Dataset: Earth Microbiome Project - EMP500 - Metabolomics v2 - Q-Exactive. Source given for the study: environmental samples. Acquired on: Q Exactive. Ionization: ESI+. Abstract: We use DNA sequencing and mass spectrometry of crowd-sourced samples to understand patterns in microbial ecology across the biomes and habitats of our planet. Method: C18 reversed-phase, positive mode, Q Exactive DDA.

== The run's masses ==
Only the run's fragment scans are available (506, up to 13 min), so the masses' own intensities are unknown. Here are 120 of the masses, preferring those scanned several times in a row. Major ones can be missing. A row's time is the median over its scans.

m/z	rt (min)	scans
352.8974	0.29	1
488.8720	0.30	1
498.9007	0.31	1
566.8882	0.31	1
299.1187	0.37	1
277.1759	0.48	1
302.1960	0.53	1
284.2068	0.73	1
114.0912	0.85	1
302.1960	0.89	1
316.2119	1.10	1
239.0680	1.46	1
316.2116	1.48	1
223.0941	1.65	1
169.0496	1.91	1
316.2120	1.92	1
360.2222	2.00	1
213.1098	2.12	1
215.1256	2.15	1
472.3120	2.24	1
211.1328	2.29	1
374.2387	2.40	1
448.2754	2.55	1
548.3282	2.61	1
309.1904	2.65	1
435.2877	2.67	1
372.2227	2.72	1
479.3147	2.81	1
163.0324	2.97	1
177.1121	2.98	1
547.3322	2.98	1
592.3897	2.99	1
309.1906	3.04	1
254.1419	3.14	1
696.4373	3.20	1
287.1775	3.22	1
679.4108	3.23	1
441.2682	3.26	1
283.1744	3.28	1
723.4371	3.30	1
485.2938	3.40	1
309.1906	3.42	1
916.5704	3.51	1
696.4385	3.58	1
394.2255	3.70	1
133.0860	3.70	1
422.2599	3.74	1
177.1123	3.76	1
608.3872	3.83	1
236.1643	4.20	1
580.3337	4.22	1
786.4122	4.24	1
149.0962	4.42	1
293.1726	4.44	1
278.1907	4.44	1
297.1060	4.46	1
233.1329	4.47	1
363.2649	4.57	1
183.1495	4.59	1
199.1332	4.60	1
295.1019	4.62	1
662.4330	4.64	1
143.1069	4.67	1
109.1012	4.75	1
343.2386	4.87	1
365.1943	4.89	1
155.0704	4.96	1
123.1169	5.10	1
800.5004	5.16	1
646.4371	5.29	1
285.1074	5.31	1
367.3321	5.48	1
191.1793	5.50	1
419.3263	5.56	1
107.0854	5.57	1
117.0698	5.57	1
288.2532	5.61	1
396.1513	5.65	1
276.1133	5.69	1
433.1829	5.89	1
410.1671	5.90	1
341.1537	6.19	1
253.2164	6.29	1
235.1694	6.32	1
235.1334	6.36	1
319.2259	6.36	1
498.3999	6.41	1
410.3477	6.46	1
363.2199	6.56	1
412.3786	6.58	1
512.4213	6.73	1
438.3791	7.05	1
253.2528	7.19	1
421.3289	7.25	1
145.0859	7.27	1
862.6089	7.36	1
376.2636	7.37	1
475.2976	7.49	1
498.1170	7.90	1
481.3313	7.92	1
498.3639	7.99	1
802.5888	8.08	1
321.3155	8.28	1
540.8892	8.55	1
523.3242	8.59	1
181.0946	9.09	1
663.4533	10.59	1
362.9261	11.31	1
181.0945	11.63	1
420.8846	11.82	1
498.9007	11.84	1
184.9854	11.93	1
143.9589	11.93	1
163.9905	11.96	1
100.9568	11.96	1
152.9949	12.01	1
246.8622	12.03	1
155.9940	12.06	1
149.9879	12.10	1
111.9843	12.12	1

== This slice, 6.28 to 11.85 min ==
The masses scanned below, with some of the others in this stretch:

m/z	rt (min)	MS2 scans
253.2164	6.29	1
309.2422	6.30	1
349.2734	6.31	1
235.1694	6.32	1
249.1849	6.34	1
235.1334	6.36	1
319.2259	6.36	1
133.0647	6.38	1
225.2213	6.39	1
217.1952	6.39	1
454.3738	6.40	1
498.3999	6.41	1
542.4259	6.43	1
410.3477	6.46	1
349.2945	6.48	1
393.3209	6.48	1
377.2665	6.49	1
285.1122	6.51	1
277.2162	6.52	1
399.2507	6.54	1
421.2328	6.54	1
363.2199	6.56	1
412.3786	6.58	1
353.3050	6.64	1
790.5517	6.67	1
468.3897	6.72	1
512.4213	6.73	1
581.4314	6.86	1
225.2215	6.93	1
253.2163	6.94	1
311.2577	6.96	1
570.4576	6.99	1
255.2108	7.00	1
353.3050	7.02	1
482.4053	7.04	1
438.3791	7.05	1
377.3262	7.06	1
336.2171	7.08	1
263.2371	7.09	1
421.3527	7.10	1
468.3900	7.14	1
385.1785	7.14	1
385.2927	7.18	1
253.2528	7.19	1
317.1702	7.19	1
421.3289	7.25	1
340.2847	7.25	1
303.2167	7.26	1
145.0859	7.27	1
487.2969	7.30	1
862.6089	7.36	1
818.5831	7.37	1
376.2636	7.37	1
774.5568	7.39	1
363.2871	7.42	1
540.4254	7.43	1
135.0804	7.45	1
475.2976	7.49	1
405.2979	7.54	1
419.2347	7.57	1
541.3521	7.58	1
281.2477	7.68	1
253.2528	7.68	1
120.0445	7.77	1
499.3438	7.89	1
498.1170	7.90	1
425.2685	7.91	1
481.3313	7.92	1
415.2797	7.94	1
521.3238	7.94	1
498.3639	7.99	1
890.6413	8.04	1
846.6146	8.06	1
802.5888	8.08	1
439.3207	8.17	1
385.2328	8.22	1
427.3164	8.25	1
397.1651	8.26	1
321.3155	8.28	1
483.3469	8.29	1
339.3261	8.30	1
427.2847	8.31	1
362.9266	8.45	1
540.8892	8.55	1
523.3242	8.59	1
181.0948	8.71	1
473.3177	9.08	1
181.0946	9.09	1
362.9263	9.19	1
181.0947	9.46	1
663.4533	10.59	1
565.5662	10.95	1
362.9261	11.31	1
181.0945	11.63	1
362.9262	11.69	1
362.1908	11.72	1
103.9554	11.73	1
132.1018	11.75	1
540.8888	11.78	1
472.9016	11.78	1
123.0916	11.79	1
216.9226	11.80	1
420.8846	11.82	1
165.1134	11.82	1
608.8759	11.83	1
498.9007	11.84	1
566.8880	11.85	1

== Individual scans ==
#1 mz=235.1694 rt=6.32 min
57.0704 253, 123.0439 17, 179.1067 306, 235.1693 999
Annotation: Likely 3,5-Ditert-butyl-4-hydroxybenzaldehyde, CC(C)(C)c1cc(C=O)cc(C(C)(C)C)c1O (C15H22O2, [M+H]+).
Peak assignments: 57.0704 = C4H9+; 123.0439 = C7H7O2+; 179.1067 = C11H15O2+; 235.1693 = precursor
Structure candidates for C15H22O2 [M+H]+, most likely first: 3,5-Ditert-butyl-4-hydroxybenzaldehyde, CC(C)(C)c1cc(C=O)cc(C(C)(C)C)c1O (0.88); 3,5-Di-tert-butylsalicylaldehyde, CC(C)(C)c1cc(C=O)c(O)c(C(C)(C)C)c1 (0.06); something else (0.06)

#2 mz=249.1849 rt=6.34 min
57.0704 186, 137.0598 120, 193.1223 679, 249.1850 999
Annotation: Likely 3',5'-Bis(tert-butyl)-4'-hydroxyacetophenone, CC(=O)c1cc(C(C)(C)C)c(O)c(C(C)(C)C)c1 (C16H24O2, [M+H]+).
Peak assignments: 57.0704 = C4H9+; 137.0598 = C8H9O2+; 193.1223 = C12H17O2+; 249.1850 = precursor
Structure candidates for C16H24O2 [M+H]+, most likely first: 3',5'-Bis(tert-butyl)-4'-hydroxyacetophenone, CC(=O)c1cc(C(C)(C)C)c(O)c(C(C)(C)C)c1 (0.76); 1-(3,5-ditert-butyl-2-hydroxyphenyl)ethanone, CC(=O)c1cc(C(C)(C)C)cc(C(C)(C)C)c1O (0.03); 7-tert-butyl-2,2,8-trimethyl-3,4-dihydrochromen-6-ol, Cc1c2c(cc(O)c1C(C)(C)C)CCC(C)(C)O2 (0.03); something else (0.18)

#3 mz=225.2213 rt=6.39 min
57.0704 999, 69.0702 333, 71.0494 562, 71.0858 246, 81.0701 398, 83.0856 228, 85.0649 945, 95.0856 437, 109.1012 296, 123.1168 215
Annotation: Ion formula C15H29O+; adduct and structure open.
Peak assignments: 57.0704 = C4H9+; 69.0702 = C5H9+; 71.0494 = C4H7O+; 71.0858 = C5H11+; 81.0701 = C6H9+; 83.0856 = C6H11+; 85.0649 = C5H9O+; 95.0856 = C7H11+; 109.1012 = C8H13+; 123.1168 = C9H15+

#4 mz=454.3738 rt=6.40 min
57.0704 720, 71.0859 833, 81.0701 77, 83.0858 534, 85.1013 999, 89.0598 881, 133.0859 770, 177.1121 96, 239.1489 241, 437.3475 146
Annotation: Likely formula C23H48O7 ([M+NH4]+, ion C23H52NO7+). Class: Organooxygen compounds.
Peak assignments: 57.0704 = C4H9+; 71.0859 = C5H11+; 81.0701 = C6H9+; 83.0858 = C6H11+; 85.1013 = C6H13+; 89.0598 = C4H9O2+; 133.0859 = C6H13O3+; 177.1121 = C8H17O4+; 239.1489 = C10H23O6+; 437.3475 = C23H49O7+
Structure candidates for C23H48O7 [M+NH4]+, most likely first: CCCCCCCCCCOCC(C)OCCOCCOCCOCCOCCO (in silico) (0.17); something else (0.83)

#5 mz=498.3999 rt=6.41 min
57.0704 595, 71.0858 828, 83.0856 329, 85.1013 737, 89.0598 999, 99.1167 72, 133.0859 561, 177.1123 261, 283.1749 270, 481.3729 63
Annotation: Tentatively CCCCCCCCCCCOCCOCCOCCOCCOCCOCCOCCO or a related isomer (C25H52O8, [M+NH4]+). Class: Organooxygen compounds.
Peak assignments: 57.0704 = C4H9+; 71.0858 = C5H11+; 83.0856 = C6H11+; 85.1013 = C6H13+; 89.0598 = C4H9O2+; 99.1167 = C7H15+; 133.0859 = C6H13O3+; 177.1123 = C8H17O4+; 283.1749 = C12H27O7+; 481.3729 = C25H53O8+

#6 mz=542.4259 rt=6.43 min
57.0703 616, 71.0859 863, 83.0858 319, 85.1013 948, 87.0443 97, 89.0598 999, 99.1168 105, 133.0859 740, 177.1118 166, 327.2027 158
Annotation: Tentatively CCCCCCCCCCCOCCOCCOCCOCCOCCOCCOCCOCCO or a related isomer (C27H56O9, [M+NH4]+). Class: Organooxygen compounds.
Peak assignments: 57.0703 = C4H9+; 71.0859 = C5H11+; 83.0858 = C6H11+; 85.1013 = C6H13+; 87.0443 = C4H7O2+; 89.0598 = C4H9O2+; 99.1168 = C7H15+; 133.0859 = C6H13O3+; 177.1118 = C8H17O4+; 327.2027 = C14H31O8+

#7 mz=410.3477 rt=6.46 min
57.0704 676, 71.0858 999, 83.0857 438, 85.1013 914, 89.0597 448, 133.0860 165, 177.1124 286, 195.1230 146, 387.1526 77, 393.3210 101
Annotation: Likely formula C21H44O6 ([M+NH4]+, ion C21H48NO6+). Class: Organooxygen compounds.
Peak assignments: 57.0704 = C4H9+; 71.0858 = C5H11+; 83.0857 = C6H11+; 85.1013 = C6H13+; 195.1230 = C8H19O5+; 393.3210 = C21H45O6+
Structure candidates for C21H44O6 [M+NH4]+, most likely first: CCCCCCCCCCOCC(C)OCCOCCOCCOCCO (in silico) (0.09); CCCCCCCCCCOCCCOCCOCCOCCOCCO (in silico) (0.05); something else (0.86)

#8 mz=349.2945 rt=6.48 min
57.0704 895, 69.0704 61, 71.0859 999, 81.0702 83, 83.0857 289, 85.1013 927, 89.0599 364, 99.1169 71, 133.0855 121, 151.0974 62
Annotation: Tentatively 2-[2-[2-(2-undecoxyethoxy)ethoxy]ethoxy]ethanol, CCCCCCCCCCCOCCOCCOCCOCCO or a related isomer (C19H40O5, [M+H]+). Class: Organooxygen compounds.
Peak assignments: 57.0704 = C4H9+; 69.0704 = C5H9+; 71.0859 = C5H11+; 81.0702 = C6H9+; 83.0857 = C6H11+; 85.1013 = C6H13+; 99.1169 = C7H15+; 151.0974 = C6H15O4+

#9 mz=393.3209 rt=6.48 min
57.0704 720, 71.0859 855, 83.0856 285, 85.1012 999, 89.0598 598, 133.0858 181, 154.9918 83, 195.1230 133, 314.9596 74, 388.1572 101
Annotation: Elutes with scan 7, and the two masses fit one molecule, C21H44O6, as [M+NH4]+ there and [M+H]+ here. Tentatively 2-[2-[2-[2-(2-undecoxyethoxy)ethoxy]ethoxy]ethoxy]ethanol, CCCCCCCCCCCOCCOCCOCCOCCOCCO or a related isomer (C21H44O6, [M+H]+). Class: Organooxygen compounds.
Peak assignments: 57.0704 = C4H9+; 71.0859 = C5H11+; 83.0856 = C6H11+; 85.1012 = C6H13+; 195.1230 = C8H19O5+

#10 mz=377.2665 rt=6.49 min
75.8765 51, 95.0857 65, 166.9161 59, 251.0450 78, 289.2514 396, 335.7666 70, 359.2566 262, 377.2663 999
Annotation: Ion formula C21H38NaO4+; adduct and structure open. This scan alone may not settle the call.
Peak assignments: 95.0857 = C7H11+; 359.2566 = C21H36NaO3+; 377.2663 = precursor
Structure candidates for C21H38O4 [M+Na]+, most likely first: Rioprostil, CCCCC(C)(O)CC=CC1C(O)CC(=O)C1CCCCCCCO (0.37); CCCCCCCCCC=CC(C)(O)C1OC1CCC(C)(C)C(=O)O (0.03); something else (0.60)

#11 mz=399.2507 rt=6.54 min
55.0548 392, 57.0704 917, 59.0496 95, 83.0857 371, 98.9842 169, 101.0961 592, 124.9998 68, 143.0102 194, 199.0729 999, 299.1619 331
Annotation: Best structure, with high confidence: Tri(butoxyethyl)phosphate, CCCCOCCOP(=O)(OCCOCCCC)OCCOCCCC (C18H39O7P, [M+H]+). Class: Organic phosphoric acids and derivatives.
Peak assignments: 55.0548 = C4H7+; 57.0704 = C4H9+; 59.0496 = C3H7O+; 83.0857 = C6H11+; 98.9842 = H4O4P+; 101.0961 = C6H13O+; 124.9998 = C2H6O4P+; 143.0102 = C2H8O5P+; 199.0729 = C6H16O5P+; 299.1619 = C12H28O6P+
Structure candidates for C18H39O7P [M+H]+, most likely first: Tri(butoxyethyl)phosphate, CCCCOCCOP(=O)(OCCOCCCC)OCCOCCCC (0.97); something else (0.03)

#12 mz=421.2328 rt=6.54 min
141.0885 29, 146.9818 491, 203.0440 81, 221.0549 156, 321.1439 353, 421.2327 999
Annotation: Comes out with scan 11, and together they fit one molecule, C18H39O7P, as [M+H]+ there and [M+Na]+ here. That would make the ion C18H39NaO7P+.
Peak assignments: 141.0885 = C6H14NaO2+; 146.9818 = C2H5NaO4P+; 203.0440 = C6H13NaO4P+; 221.0549 = C6H15NaO5P+; 321.1439 = C12H27NaO6P+; 421.2327 = precursor
Structure candidates for C18H39O7P [M+Na]+, most likely first: Tri(butoxyethyl)phosphate, CCCCOCCOP(=O)(OCCOCCCC)OCCOCCCC (0.17); something else (0.83)

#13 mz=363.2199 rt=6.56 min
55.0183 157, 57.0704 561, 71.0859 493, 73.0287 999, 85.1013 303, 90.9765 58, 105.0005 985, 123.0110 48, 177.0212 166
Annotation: Ion formula probably C18H35O5S+.
Peak assignments: 55.0183 = C3H3O+; 57.0704 = C4H9+; 71.0859 = C5H11+; 73.0287 = C3H5O2+; 85.1013 = C6H13+; 105.0005 = C3H5O2S+; 123.0110 = C3H7O3S+; 177.0212 = C6H9O4S+
Structure candidates for C18H34O5S [M+H]+, most likely first: CCCCCCCCCCCCOC(=O)CCS(=O)CCC(=O)O (in silico) (0.17); something else (0.83)

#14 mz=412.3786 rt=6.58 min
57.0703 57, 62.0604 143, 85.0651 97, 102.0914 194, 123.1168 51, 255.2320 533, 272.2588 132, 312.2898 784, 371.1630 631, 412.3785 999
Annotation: Likely formula C25H49NO3 ([M+H]+, ion C25H50NO3+). Class: Fatty Acyls.
Peak assignments: 57.0703 = C4H9+; 62.0604 = C2H8NO+; 85.0651 = C5H9O+; 102.0914 = C5H12NO+; 123.1168 = C9H15+; 255.2320 = C16H31O2+; 272.2588 = C16H34NO2+; 312.2898 = C19H38NO2+; 412.3785 = precursor
Structure candidates for C25H49NO3 [M+H]+, most likely first: CCCCCCCCCCCCCC(=O)OCCN1C(C)(C)CC(O)CC1(C)C (in silico) (0.18); something else (0.82)

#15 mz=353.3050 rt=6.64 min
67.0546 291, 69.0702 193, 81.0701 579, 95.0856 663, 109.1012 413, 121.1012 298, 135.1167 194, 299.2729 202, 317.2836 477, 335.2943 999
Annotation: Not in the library, but it fragments like FA 18:2;O offset by +56.0626 = +C4H8. Likely C22H40O3, observed as [M+H]+. Most simply C4H8 more (longer chain), position undetermined. The formula is firmer than the structure.
Peak assignments: 67.0546 = C5H7+; 69.0702 = C5H9+; 81.0701 = C6H9+; 95.0856 = C7H11+; 109.1012 = C8H13+; 121.1012 = C9H13+; 135.1167 = C10H15+; 299.2729 = C22H35+; 317.2836 = C22H37O+; 335.2943 = C22H39O2+

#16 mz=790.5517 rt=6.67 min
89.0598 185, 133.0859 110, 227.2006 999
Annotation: [M+NH4]+ of C38H76O15; probably CCCCCCCCCCCC(=O)OCCOCCOCCOCCOCCOCCOCCOCCOCCOCCOCCOCCOCCO or a near isomer. Class: Fatty Acyls.
Peak assignments: 89.0598 = C4H9O2+; 133.0859 = C6H13O3+; 227.2006 = C14H27O2+

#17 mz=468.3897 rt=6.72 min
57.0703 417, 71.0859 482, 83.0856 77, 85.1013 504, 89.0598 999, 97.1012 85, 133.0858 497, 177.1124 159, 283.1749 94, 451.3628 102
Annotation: Tentatively Hexaethylene glycol monododecyl ether, CCCCCCCCCCCCOCCOCCOCCOCCOCCOCCO or a related isomer (C24H50O7, [M+NH4]+). Class: Organooxygen compounds.
Peak assignments: 57.0703 = C4H9+; 71.0859 = C5H11+; 83.0856 = C6H11+; 85.1013 = C6H13+; 97.1012 = C7H13+; 283.1749 = C12H27O7+; 451.3628 = C24H51O7+

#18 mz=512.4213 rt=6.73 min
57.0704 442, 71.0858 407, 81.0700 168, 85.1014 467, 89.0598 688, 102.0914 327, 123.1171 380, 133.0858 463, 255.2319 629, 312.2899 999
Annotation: Fragments with one fitting formula: 133.0858 C6H13O3+, 123.1171 C9H15+, 102.0914 C5H12NO+, 89.0598 C4H9O2+, 85.1014 C6H13+, 81.0700 C6H9+, 71.0858 C5H11+, 57.0704 C4H9+. Formula: undetermined. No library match.

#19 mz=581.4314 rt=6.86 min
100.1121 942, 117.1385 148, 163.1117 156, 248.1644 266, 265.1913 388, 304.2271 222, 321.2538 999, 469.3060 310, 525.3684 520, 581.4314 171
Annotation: Likely CC(C)(C)c1cc(CCC(=O)NCCCCCCNC(=O)CCc2cc(C(C)(C)C)c(O)c(C(C)(C)C)c2)ccc1O (C36H56N2O4, [M+H]+). Class: Benzene and substituted derivatives.
Peak assignments: 100.1121 = C6H14N+; 117.1385 = C6H17N2+; 163.1117 = C11H15O+; 248.1644 = C15H22NO2+; 265.1913 = C15H25N2O2+; 304.2271 = C19H30NO2+; 321.2538 = C19H33N2O2+; 469.3060 = C28H41N2O4+; 525.3684 = C32H49N2O4+; 581.4314 = precursor
Structure candidates for C36H56N2O4 [M+H]+, most likely first: CC(C)(C)c1cc(CCC(=O)NCCCCCCNC(=O)CCc2cc(C(C)(C)C)c(O)c(C(C)(C)C)c2)ccc1O (0.71); something else (0.29)

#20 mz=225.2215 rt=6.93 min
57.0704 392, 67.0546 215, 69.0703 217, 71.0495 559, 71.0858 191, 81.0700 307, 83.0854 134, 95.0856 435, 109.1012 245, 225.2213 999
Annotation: Ion formula C15H29O+; adduct and structure open.
Peak assignments: 57.0704 = C4H9+; 67.0546 = C5H7+; 69.0703 = C5H9+; 71.0495 = C4H7O+; 71.0858 = C5H11+; 81.0700 = C6H9+; 83.0854 = C6H11+; 95.0856 = C7H11+; 109.1012 = C8H13+; 225.2213 = precursor

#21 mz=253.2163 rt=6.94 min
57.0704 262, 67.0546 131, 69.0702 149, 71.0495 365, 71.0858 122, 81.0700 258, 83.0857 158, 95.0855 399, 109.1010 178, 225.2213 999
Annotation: Ion formula C16H29O2+; adduct and structure open. Class: Fatty Acyls.
Peak assignments: 57.0704 = C4H9+; 67.0546 = C5H7+; 69.0702 = C5H9+; 71.0495 = C4H7O+; 71.0858 = C5H11+; 81.0700 = C6H9+; 83.0857 = C6H11+; 95.0855 = C7H11+; 109.1010 = C8H13+; 225.2213 = C15H29O+

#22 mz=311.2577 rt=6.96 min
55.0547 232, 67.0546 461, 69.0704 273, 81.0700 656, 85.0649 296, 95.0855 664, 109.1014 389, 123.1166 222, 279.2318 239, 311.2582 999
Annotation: Ion formula C19H35O3+; adduct and structure open.
Peak assignments: 55.0547 = C4H7+; 67.0546 = C5H7+; 69.0704 = C5H9+; 81.0700 = C6H9+; 85.0649 = C5H9O+; 95.0855 = C7H11+; 109.1014 = C8H13+; 123.1166 = C9H15+; 279.2318 = C18H31O2+; 311.2582 = precursor

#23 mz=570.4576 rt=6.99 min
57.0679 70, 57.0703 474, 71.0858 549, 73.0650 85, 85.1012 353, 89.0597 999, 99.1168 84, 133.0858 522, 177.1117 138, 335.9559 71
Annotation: Tentatively CCCCCCCCCCCCCOCCOCCOCCOCCOCCOCCOCCOCCO or a related isomer (C29H60O9, [M+NH4]+). Class: Organooxygen compounds.
Peak assignments: 57.0703 = C4H9+; 71.0858 = C5H11+; 73.0650 = C4H9O+; 85.1012 = C6H13+; 89.0597 = C4H9O2+; 99.1168 = C7H15+; 133.0858 = C6H13O3+; 177.1117 = C8H17O4+

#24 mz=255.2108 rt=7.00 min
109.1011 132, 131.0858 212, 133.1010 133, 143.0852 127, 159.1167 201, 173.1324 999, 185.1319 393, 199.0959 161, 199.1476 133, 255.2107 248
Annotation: Ion formula C19H27+; adduct and structure open.
Peak assignments: 109.1011 = C8H13+; 131.0858 = C10H11+; 133.1010 = C10H13+; 143.0852 = C11H11+; 159.1167 = C12H15+; 173.1324 = C13H17+; 185.1319 = C14H17+; 199.1476 = C15H19+; 255.2107 = precursor
Structure candidates, most likely first: 18-Norabieta-8,11,13-trien-4-ol, CC(C)c1ccc2c(c1)CCC1C(C)(O)CCCC21C as [M+H-H2O]+ (0.38); C=C1CCCC2(C)c3ccc(C(C)C)cc3CCC12 as [M+H]+ (0.17); CC1=CCC2(C)c3ccc(C(C)C)cc3CCC2C1 as [M+H]+ (0.04); something else (0.41)

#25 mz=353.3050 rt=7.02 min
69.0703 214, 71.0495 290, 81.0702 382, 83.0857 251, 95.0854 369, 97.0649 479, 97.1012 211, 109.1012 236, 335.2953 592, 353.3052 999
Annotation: Ion formula C22H41O3+; adduct and structure open.
Peak assignments: 69.0703 = C5H9+; 71.0495 = C4H7O+; 81.0702 = C6H9+; 83.0857 = C6H11+; 95.0854 = C7H11+; 97.0649 = C6H9O+; 97.1012 = C7H13+; 109.1012 = C8H13+; 335.2953 = C22H39O2+; 353.3052 = precursor

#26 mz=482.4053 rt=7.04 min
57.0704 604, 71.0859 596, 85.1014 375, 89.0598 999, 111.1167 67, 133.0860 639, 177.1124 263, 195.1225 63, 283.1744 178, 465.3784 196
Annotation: Likely formula C25H52O7 ([M+NH4]+, ion C25H56NO7+). Class: Organooxygen compounds.
Peak assignments: 57.0704 = C4H9+; 71.0859 = C5H11+; 85.1014 = C6H13+; 111.1167 = C8H15+; 195.1225 = C8H19O5+; 283.1744 = C12H27O7+; 465.3784 = C25H53O7+

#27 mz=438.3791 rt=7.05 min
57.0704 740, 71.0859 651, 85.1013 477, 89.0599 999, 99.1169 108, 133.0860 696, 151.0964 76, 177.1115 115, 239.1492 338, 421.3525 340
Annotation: Likely formula C23H48O6 ([M+NH4]+, ion C23H52NO6+). Class: Organooxygen compounds.
Peak assignments: 57.0704 = C4H9+; 71.0859 = C5H11+; 85.1013 = C6H13+; 99.1169 = C7H15+; 151.0964 = C6H15O4+; 239.1492 = C10H23O6+; 421.3525 = C23H49O6+

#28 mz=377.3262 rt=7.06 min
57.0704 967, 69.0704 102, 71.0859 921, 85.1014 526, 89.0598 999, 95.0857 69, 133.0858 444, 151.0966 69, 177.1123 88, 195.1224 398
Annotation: Tentatively 2-[2-[2-(2-tridecoxyethoxy)ethoxy]ethoxy]ethanol, CCCCCCCCCCCCCOCCOCCOCCOCCO or a related isomer (C21H44O5, [M+H]+). Class: Organooxygen compounds.
Peak assignments: 57.0704 = C4H9+; 69.0704 = C5H9+; 71.0859 = C5H11+; 85.1014 = C6H13+; 95.0857 = C7H11+; 151.0966 = C6H15O4+; 195.1224 = C8H19O5+

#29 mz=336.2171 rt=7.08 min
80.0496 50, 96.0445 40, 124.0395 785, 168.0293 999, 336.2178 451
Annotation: Ion formula C19H30NO4+; adduct and structure open. Class: Pyridines and derivatives.
Peak assignments: 80.0496 = C5H6N+; 124.0395 = C6H6NO2+; 168.0293 = C7H6NO4+; 336.2178 = precursor

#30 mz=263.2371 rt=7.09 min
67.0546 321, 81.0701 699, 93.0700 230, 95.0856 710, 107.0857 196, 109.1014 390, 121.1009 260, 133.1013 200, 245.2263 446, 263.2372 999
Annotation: Ion formula C18H31O+; adduct and structure open. Class: Fatty Acyls.
Peak assignments: 67.0546 = C5H7+; 81.0701 = C6H9+; 93.0700 = C7H9+; 95.0856 = C7H11+; 107.0857 = C8H11+; 109.1014 = C8H13+; 121.1009 = C9H13+; 133.1013 = C10H13+; 245.2263 = C18H29+; 263.2372 = precursor

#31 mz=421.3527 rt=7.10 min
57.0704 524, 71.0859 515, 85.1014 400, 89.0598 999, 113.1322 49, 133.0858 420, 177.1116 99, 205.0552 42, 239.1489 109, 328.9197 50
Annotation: Elutes with scan 27, and together they fit one molecule, C23H48O6, as [M+NH4]+ there and [M+H]+ here. That would make the ion C23H49O6+.
Peak assignments: 57.0704 = C4H9+; 71.0859 = C5H11+; 85.1014 = C6H13+; 113.1322 = C8H17+; 239.1489 = C10H23O6+

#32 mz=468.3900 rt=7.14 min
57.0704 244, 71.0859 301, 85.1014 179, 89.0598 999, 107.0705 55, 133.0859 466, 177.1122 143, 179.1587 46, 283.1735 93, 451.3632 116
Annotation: Tentatively Hexaethylene glycol monododecyl ether, CCCCCCCCCCCCOCCOCCOCCOCCOCCOCCO or a related isomer (C24H50O7, [M+NH4]+). Class: Organooxygen compounds.
Peak assignments: 57.0704 = C4H9+; 71.0859 = C5H11+; 85.1014 = C6H13+; 107.0705 = C4H11O3+; 451.3632 = C24H51O7+

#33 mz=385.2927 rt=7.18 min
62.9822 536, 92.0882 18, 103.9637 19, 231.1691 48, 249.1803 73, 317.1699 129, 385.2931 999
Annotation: Ion formula probably C20H42NaO5+. This ion alone may not settle the call.

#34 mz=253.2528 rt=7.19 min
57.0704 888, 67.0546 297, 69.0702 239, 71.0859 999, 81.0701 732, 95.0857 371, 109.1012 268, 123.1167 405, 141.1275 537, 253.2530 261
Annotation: Ion formula C17H33O+; adduct and structure open. Class: Fatty Acyls.
Peak assignments: 57.0704 = C4H9+; 67.0546 = C5H7+; 69.0702 = C5H9+; 71.0859 = C5H11+; 81.0701 = C6H9+; 95.0857 = C7H11+; 109.1012 = C8H13+; 123.1167 = C9H15+; 141.1275 = C9H17O+; 253.2530 = precursor

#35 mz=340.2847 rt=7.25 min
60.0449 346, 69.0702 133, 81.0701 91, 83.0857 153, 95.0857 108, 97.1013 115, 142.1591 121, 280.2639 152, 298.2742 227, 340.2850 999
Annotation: Likely formula C20H37NO3 ([M+H]+, ion C20H38NO3+). Class: Fatty Acyls.
Peak assignments: 60.0449 = C2H6NO+; 69.0702 = C5H9+; 81.0701 = C6H9+; 83.0857 = C6H11+; 95.0857 = C7H11+; 97.1013 = C7H13+; 142.1591 = C9H20N+; 280.2639 = C18H34NO+; 298.2742 = C18H36NO2+; 340.2850 = precursor

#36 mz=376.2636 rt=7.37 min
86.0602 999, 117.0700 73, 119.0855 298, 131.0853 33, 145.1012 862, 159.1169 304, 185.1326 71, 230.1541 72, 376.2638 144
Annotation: Ion formula probably C26H34NO+.
Peak assignments: 86.0602 = C4H8NO+; 117.0700 = C9H9+; 119.0855 = C9H11+; 145.1012 = C11H13+; 159.1169 = C12H15+; 185.1326 = C14H17+; 230.1541 = C15H20NO+; 376.2638 = precursor

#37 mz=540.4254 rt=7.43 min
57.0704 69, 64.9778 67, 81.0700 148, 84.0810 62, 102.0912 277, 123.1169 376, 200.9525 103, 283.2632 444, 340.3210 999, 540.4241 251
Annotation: Likely formula C31H57NO6 ([M+H]+, ion C31H58NO6+). Class: Fatty Acyls.
Peak assignments: 57.0704 = C4H9+; 81.0700 = C6H9+; 84.0810 = C5H10N+; 102.0912 = C5H12NO+; 123.1169 = C9H15+; 283.2632 = C18H35O2+; 340.3210 = C21H42NO2+; 540.4241 = precursor
Structure candidates for C31H57NO6 [M+H]+, most likely first: CCCCCCCCCCCCCCCC(=O)OCCN1C(C)(C)CC(OC(=O)CCC(=O)O)CC1(C)C (in silico) (0.23); something else (0.77)

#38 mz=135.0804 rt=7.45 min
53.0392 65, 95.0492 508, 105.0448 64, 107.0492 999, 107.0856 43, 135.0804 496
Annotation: Ion formula C9H11O+; adduct and structure open. Class: Phenol ethers.
Peak assignments: 53.0392 = C4H5+; 95.0492 = C6H7O+; 107.0492 = C7H7O+; 107.0856 = C8H11+; 135.0804 = precursor

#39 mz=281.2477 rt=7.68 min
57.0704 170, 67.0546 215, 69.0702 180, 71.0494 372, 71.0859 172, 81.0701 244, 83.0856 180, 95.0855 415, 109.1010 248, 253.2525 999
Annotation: Ion formula C18H33O2+; adduct and structure open.
Peak assignments: 57.0704 = C4H9+; 67.0546 = C5H7+; 69.0702 = C5H9+; 71.0494 = C4H7O+; 71.0859 = C5H11+; 81.0701 = C6H9+; 83.0856 = C6H11+; 95.0855 = C7H11+; 109.1010 = C8H13+; 253.2525 = C17H33O+
Structure candidates for C18H34O3 [M+H-H2O]+, most likely first: 5-Ketostearic acid, CCCCCCCCCCCCCC(=O)CCCC(=O)O (0.49); 6-[(1S)-1-hydroxytridecyl]oxan-2-one, CCCCCCCCCCCCC(O)C1CCCC(=O)O1 (0.03); something else (0.48)

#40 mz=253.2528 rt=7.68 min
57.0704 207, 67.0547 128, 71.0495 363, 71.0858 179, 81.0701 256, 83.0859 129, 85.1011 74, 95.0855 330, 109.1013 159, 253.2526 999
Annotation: Ion formula C17H33O+; adduct and structure open.
Peak assignments: 57.0704 = C4H9+; 67.0547 = C5H7+; 71.0495 = C4H7O+; 71.0858 = C5H11+; 81.0701 = C6H9+; 83.0859 = C6H11+; 85.1011 = C6H13+; 95.0855 = C7H11+; 109.1013 = C8H13+; 253.2526 = precursor

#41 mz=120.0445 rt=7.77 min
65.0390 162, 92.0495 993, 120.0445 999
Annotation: Best structure, with high confidence: 2-Aminobenzoic acid, Nc1ccccc1C(=O)O (C7H7NO2, [M+H-H2O]+).
Peak assignments: 65.0390 = C5H5+; 92.0495 = C6H6N+; 120.0445 = precursor
Structure candidates for C7H7NO2 [M+H-H2O]+, most likely first: 2-Aminobenzoic acid, Nc1ccccc1C(=O)O (0.94); something else (0.06)

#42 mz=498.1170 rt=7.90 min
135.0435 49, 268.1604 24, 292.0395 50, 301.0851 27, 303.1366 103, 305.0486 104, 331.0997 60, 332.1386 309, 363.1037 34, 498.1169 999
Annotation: Formula candidates: C20H24N3O10S+ 0.28. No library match.

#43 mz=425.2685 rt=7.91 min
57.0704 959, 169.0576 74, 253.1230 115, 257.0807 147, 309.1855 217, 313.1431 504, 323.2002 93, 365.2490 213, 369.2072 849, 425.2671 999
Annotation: Ion formula probably C27H37O4+.
Peak assignments: 57.0704 = C4H9+; 253.1230 = C17H17O2+; 257.0807 = C15H13O4+; 309.1855 = C21H25O2+; 313.1431 = C19H21O4+; 323.2002 = C22H27O2+; 365.2490 = C25H33O2+; 369.2072 = C23H29O4+; 425.2671 = precursor

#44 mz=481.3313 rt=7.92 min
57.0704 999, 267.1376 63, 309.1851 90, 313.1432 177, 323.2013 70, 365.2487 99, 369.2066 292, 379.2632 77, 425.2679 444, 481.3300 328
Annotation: Ion formula C31H45O4+; adduct and structure open.
Peak assignments: 57.0704 = C4H9+; 267.1376 = C18H19O2+; 309.1851 = C21H25O2+; 313.1432 = C19H21O4+; 323.2013 = C22H27O2+; 365.2487 = C25H33O2+; 369.2066 = C23H29O4+; 379.2632 = C26H35O2+; 425.2679 = C27H37O4+; 481.3300 = precursor

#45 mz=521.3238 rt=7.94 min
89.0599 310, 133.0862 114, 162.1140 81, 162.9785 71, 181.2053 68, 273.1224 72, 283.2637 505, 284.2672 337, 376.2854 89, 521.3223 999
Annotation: Fragments with one fitting formula: 133.0862 C6H13O3+, 89.0599 C4H9O2+. Formula: undetermined. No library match.

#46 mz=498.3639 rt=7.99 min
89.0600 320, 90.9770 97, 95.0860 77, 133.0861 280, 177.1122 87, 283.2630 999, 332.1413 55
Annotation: Ion formula probably C24H52NO9+. The call may need more than this one scan. Much of the strong signal is not assigned to this ion.

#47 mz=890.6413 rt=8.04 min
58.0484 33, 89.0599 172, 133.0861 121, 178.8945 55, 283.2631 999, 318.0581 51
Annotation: [M+NH4]+ of C44H88O16; probably CCCCCCCCCCCCCCCC(=O)OCCOCCOCCOCCOCCOCCOCCOCCOCCOCCOCCOCCOCCOCCO or a near isomer.
Peak assignments: 89.0599 = C4H9O2+; 133.0861 = C6H13O3+; 283.2631 = C18H35O2+

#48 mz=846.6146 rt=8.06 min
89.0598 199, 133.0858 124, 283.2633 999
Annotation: [M+NH4]+ of C42H84O15; probably CCCCCCCCCCCCCCCC(=O)OCCOCCOCCOCCOCCOCCOCCOCCOCCOCCOCCOCCOCCO or a near isomer. Class: Fatty Acyls.
Peak assignments: 89.0598 = C4H9O2+; 133.0858 = C6H13O3+; 283.2633 = C18H35O2+

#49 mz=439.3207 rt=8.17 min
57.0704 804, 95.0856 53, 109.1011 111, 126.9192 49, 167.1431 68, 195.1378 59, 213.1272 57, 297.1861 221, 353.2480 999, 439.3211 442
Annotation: Ion formula C29H43O3+; adduct and structure open.
Peak assignments: 57.0704 = C4H9+; 95.0856 = C7H11+; 109.1011 = C8H13+; 167.1431 = C11H19O+; 195.1378 = C12H19O2+; 213.1272 = C15H17O+; 297.1861 = C20H25O2+; 353.2480 = C24H33O2+; 439.3211 = precursor

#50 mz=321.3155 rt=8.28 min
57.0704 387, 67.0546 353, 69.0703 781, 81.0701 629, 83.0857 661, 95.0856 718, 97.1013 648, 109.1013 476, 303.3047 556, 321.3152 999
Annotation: Ion formula C22H41O+; adduct and structure open. Class: Fatty Acyls.
Peak assignments: 57.0704 = C4H9+; 67.0546 = C5H7+; 69.0703 = C5H9+; 81.0701 = C6H9+; 83.0857 = C6H11+; 95.0856 = C7H11+; 97.1013 = C7H13+; 109.1013 = C8H13+; 303.3047 = C22H39+; 321.3152 = precursor

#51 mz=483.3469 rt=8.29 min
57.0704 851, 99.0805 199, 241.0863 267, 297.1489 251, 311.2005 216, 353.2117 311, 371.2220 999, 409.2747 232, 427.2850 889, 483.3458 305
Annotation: Ion formula C31H47O4+; adduct and structure open.
Peak assignments: 57.0704 = C4H9+; 99.0805 = C6H11O+; 241.0863 = C15H13O3+; 297.1489 = C19H21O3+; 311.2005 = C21H27O2+; 353.2117 = C23H29O3+; 371.2220 = C23H31O4+; 409.2747 = C27H37O3+; 427.2850 = C27H39O4+; 483.3458 = precursor

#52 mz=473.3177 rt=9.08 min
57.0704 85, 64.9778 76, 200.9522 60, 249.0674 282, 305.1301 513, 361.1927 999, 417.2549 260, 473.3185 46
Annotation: Likely formula C29H45O3P ([M+H]+, ion C29H46O3P+). Class: Benzene and substituted derivatives.
Peak assignments: 57.0704 = C4H9+; 249.0674 = C13H14O3P+; 305.1301 = C17H22O3P+; 361.1927 = C21H30O3P+; 417.2549 = C25H38O3P+; 473.3185 = precursor
Structure candidates for C29H45O3P [M+H]+, most likely first: CC(C)(C)c1ccc(OP(C)(=O)Oc2ccc(C(C)(C)C)cc2C(C)(C)C)c(C(C)(C)C)c1 (0.25); bis(2,4-ditert-butylphenyl) methyl phosphite, COP(Oc1ccc(C(C)(C)C)cc1C(C)(C)C)Oc1ccc(C(C)(C)C)cc1C(C)(C)C (0.14); Cc1cc(C(C)(C)C)c(OP(O)Oc2ccc(C(C)(C)C)cc2C(C)(C)C)c(C(C)(C)C)c1 (0.11); something else (0.50)

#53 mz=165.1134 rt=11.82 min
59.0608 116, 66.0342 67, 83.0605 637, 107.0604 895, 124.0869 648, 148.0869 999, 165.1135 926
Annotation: Ion formula C8H13N4+; adduct and structure open.
Peak assignments: 59.0608 = C2H7N2+; 66.0342 = C4H4N+; 83.0605 = C4H7N2+; 107.0604 = C6H7N2+; 124.0869 = C6H10N3+; 148.0869 = C8H10N3+; 165.1135 = precursor

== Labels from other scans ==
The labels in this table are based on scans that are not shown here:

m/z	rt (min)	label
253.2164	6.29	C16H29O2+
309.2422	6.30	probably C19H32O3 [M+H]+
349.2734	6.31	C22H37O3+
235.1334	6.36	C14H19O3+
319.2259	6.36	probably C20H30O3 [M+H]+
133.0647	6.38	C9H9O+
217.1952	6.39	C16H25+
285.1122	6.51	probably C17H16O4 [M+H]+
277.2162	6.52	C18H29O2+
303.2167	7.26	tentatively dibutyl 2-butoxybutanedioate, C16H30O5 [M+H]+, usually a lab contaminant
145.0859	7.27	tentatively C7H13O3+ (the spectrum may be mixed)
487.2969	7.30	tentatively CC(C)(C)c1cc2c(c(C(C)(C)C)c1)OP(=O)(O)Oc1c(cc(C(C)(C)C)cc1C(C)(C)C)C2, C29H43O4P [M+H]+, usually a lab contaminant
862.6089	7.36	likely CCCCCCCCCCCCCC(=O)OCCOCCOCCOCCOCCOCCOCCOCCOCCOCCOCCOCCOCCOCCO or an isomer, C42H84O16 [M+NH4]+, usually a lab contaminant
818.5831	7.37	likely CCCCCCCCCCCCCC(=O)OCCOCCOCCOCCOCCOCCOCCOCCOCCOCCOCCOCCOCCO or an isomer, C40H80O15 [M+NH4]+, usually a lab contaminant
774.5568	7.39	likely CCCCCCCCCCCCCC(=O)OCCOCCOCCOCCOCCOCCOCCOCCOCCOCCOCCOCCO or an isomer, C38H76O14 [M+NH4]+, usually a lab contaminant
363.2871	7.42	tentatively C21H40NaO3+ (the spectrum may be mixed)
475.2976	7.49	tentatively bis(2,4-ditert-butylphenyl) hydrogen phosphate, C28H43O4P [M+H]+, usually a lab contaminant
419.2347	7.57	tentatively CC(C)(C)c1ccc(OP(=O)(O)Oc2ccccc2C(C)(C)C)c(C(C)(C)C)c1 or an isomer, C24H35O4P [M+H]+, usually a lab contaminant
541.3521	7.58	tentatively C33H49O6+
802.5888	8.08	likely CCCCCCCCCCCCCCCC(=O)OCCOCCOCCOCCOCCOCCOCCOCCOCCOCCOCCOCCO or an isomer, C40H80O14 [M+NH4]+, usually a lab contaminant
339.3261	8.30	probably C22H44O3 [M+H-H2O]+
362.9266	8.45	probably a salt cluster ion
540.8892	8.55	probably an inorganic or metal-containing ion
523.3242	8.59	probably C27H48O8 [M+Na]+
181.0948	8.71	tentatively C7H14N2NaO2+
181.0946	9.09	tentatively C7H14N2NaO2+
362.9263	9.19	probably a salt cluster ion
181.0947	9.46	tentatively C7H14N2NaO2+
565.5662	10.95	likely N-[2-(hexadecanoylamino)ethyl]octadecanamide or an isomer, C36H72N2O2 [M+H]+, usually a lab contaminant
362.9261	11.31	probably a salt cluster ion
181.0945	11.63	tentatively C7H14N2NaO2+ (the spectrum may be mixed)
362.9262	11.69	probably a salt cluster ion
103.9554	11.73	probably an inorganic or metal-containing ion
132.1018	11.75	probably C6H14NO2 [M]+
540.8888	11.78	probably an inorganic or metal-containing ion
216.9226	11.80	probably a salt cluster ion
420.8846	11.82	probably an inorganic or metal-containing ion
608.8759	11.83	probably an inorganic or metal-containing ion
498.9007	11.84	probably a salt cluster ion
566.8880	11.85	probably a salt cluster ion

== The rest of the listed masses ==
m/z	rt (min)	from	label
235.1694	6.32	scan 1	likely 3,5-Ditert-butyl-4-hydroxybenzaldehyde, C15H22O2 [M+H]+, usually a lab contaminant
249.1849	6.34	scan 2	likely 3',5'-Bis(tert-butyl)-4'-hydroxyacetophenone, C16H24O2 [M+H]+, usually a lab contaminant
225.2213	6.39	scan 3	C15H29O+
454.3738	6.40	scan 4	probably C23H48O7 [M+NH4]+
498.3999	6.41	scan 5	tentatively CCCCCCCCCCCOCCOCCOCCOCCOCCOCCOCCO or an isomer, C25H52O8 [M+NH4]+, usually a lab contaminant
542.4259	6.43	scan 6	tentatively CCCCCCCCCCCOCCOCCOCCOCCOCCOCCOCCOCCO or an isomer, C27H56O9 [M+NH4]+, usually a lab contaminant
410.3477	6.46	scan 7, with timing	probably [M+NH4]+ of the molecule that gives 393.3209 (C21H44O6), usually a lab contaminant
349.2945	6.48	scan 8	tentatively 2-[2-[2-(2-undecoxyethoxy)ethoxy]ethoxy]ethanol or an isomer, C19H40O5 [M+H]+, usually a lab contaminant
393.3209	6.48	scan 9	tentatively 2-[2-[2-[2-(2-undecoxyethoxy)ethoxy]ethoxy]ethoxy]ethanol or an isomer, C21H44O6 [M+H]+, usually a lab contaminant
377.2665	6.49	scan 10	probably C21H38NaO4+
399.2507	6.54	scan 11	Tri(butoxyethyl)phosphate, C18H39O7P [M+H]+, usually a lab contaminant
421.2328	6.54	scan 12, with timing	probably [M+Na]+ of the molecule that gives 399.2507 (Tri(butoxyethyl)phosphate), usually a lab contaminant
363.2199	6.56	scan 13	tentatively C18H35O5S+
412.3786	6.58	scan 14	probably C25H49NO3 [M+H]+
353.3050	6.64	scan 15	probably C22H40O3 [M+H]+
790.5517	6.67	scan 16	likely CCCCCCCCCCCC(=O)OCCOCCOCCOCCOCCOCCOCCOCCOCCOCCOCCOCCOCCO or an isomer, C38H76O15 [M+NH4]+, usually a lab contaminant
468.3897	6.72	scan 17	tentatively Hexaethylene glycol monododecyl ether or an isomer, C24H50O7 [M+NH4]+, usually a lab contaminant
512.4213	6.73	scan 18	not assigned
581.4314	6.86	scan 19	likely CC(C)(C)c1cc(CCC(=O)NCCCCCCNC(=O)CCc2cc(C(C)(C)C)c(O)c(C(C)(C)C)c2)ccc1O, C36H56N2O4 [M+H]+, usually a lab contaminant
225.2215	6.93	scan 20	C15H29O+
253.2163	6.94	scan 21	C16H29O2+
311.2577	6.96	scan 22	C19H35O3+
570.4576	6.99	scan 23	tentatively CCCCCCCCCCCCCOCCOCCOCCOCCOCCOCCOCCOCCO or an isomer, C29H60O9 [M+NH4]+, usually a lab contaminant
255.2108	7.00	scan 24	C19H27+
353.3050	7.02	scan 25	C22H41O3+
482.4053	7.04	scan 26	probably C25H52O7 [M+NH4]+
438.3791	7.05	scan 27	probably C23H48O6 [M+NH4]+
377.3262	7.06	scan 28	tentatively 2-[2-[2-(2-tridecoxyethoxy)ethoxy]ethoxy]ethanol or an isomer, C21H44O5 [M+H]+, usually a lab contaminant
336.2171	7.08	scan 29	C19H30NO4+
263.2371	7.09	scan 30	C18H31O+
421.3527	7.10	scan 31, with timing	probably [M+H]+ of the molecule that gives 438.3791 (C23H48O6)
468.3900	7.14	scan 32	tentatively Hexaethylene glycol monododecyl ether or an isomer, C24H50O7 [M+NH4]+, usually a lab contaminant
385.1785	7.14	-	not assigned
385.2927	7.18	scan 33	tentatively C20H42NaO5+
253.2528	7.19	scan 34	C17H33O+
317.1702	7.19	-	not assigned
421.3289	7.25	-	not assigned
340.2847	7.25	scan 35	probably C20H37NO3 [M+H]+
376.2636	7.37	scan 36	tentatively C26H34NO+
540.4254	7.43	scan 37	probably C31H57NO6 [M+H]+
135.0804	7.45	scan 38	C9H11O+
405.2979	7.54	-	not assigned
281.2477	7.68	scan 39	C18H33O2+
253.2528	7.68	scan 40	C17H33O+
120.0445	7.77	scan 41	2-Aminobenzoic acid, C7H7NO2 [M+H-H2O]+
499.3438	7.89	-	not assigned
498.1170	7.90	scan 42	not assigned
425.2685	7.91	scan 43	tentatively C27H37O4+
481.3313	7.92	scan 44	C31H45O4+
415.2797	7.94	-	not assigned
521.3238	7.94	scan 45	not assigned
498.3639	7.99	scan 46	tentatively C24H52NO9+ (the spectrum may be mixed)
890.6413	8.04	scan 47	likely CCCCCCCCCCCCCCCC(=O)OCCOCCOCCOCCOCCOCCOCCOCCOCCOCCOCCOCCOCCOCCO or an isomer, C44H88O16 [M+NH4]+, usually a lab contaminant
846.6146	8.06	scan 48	likely CCCCCCCCCCCCCCCC(=O)OCCOCCOCCOCCOCCOCCOCCOCCOCCOCCOCCOCCOCCO or an isomer, C42H84O15 [M+NH4]+, usually a lab contaminant
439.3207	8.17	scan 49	C29H43O3+
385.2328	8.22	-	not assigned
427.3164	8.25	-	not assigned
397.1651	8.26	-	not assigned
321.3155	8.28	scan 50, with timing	probably [M+H-2H2O]+ of the molecule that gives 339.3261 (C22H44O3)
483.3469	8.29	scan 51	C31H47O4+
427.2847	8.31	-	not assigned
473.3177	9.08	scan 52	probably C29H45O3P [M+H]+
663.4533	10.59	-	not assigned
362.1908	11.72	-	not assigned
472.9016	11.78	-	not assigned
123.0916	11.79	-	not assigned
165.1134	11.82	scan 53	C8H13N4+

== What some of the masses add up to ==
- At 6.48 min, 2 masses probably come from one molecule, tentatively 2-[2-[2-[2-(2-undecoxyethoxy)ethoxy]ethoxy]ethoxy]ethanol or an isomer (C21H44O6), usually a lab contaminant: 393.3209 [M+H]+ and 410.3477 [M+NH4]+.
- At 6.54 min, 2 masses probably come from one molecule, Tri(butoxyethyl)phosphate (C18H39O7P), usually a lab contaminant: 399.2507 [M+H]+ and 421.2328 [M+Na]+.
- At 7.05 min, 2 masses probably come from one molecule, C23H48O6: 438.3791 [M+NH4]+ and 421.3527 [M+H]+.
- At 8.30 min, 2 masses probably come from one molecule, C22H44O3: 339.3261 [M+H-H2O]+ and 321.3155 [M+H-2H2O]+.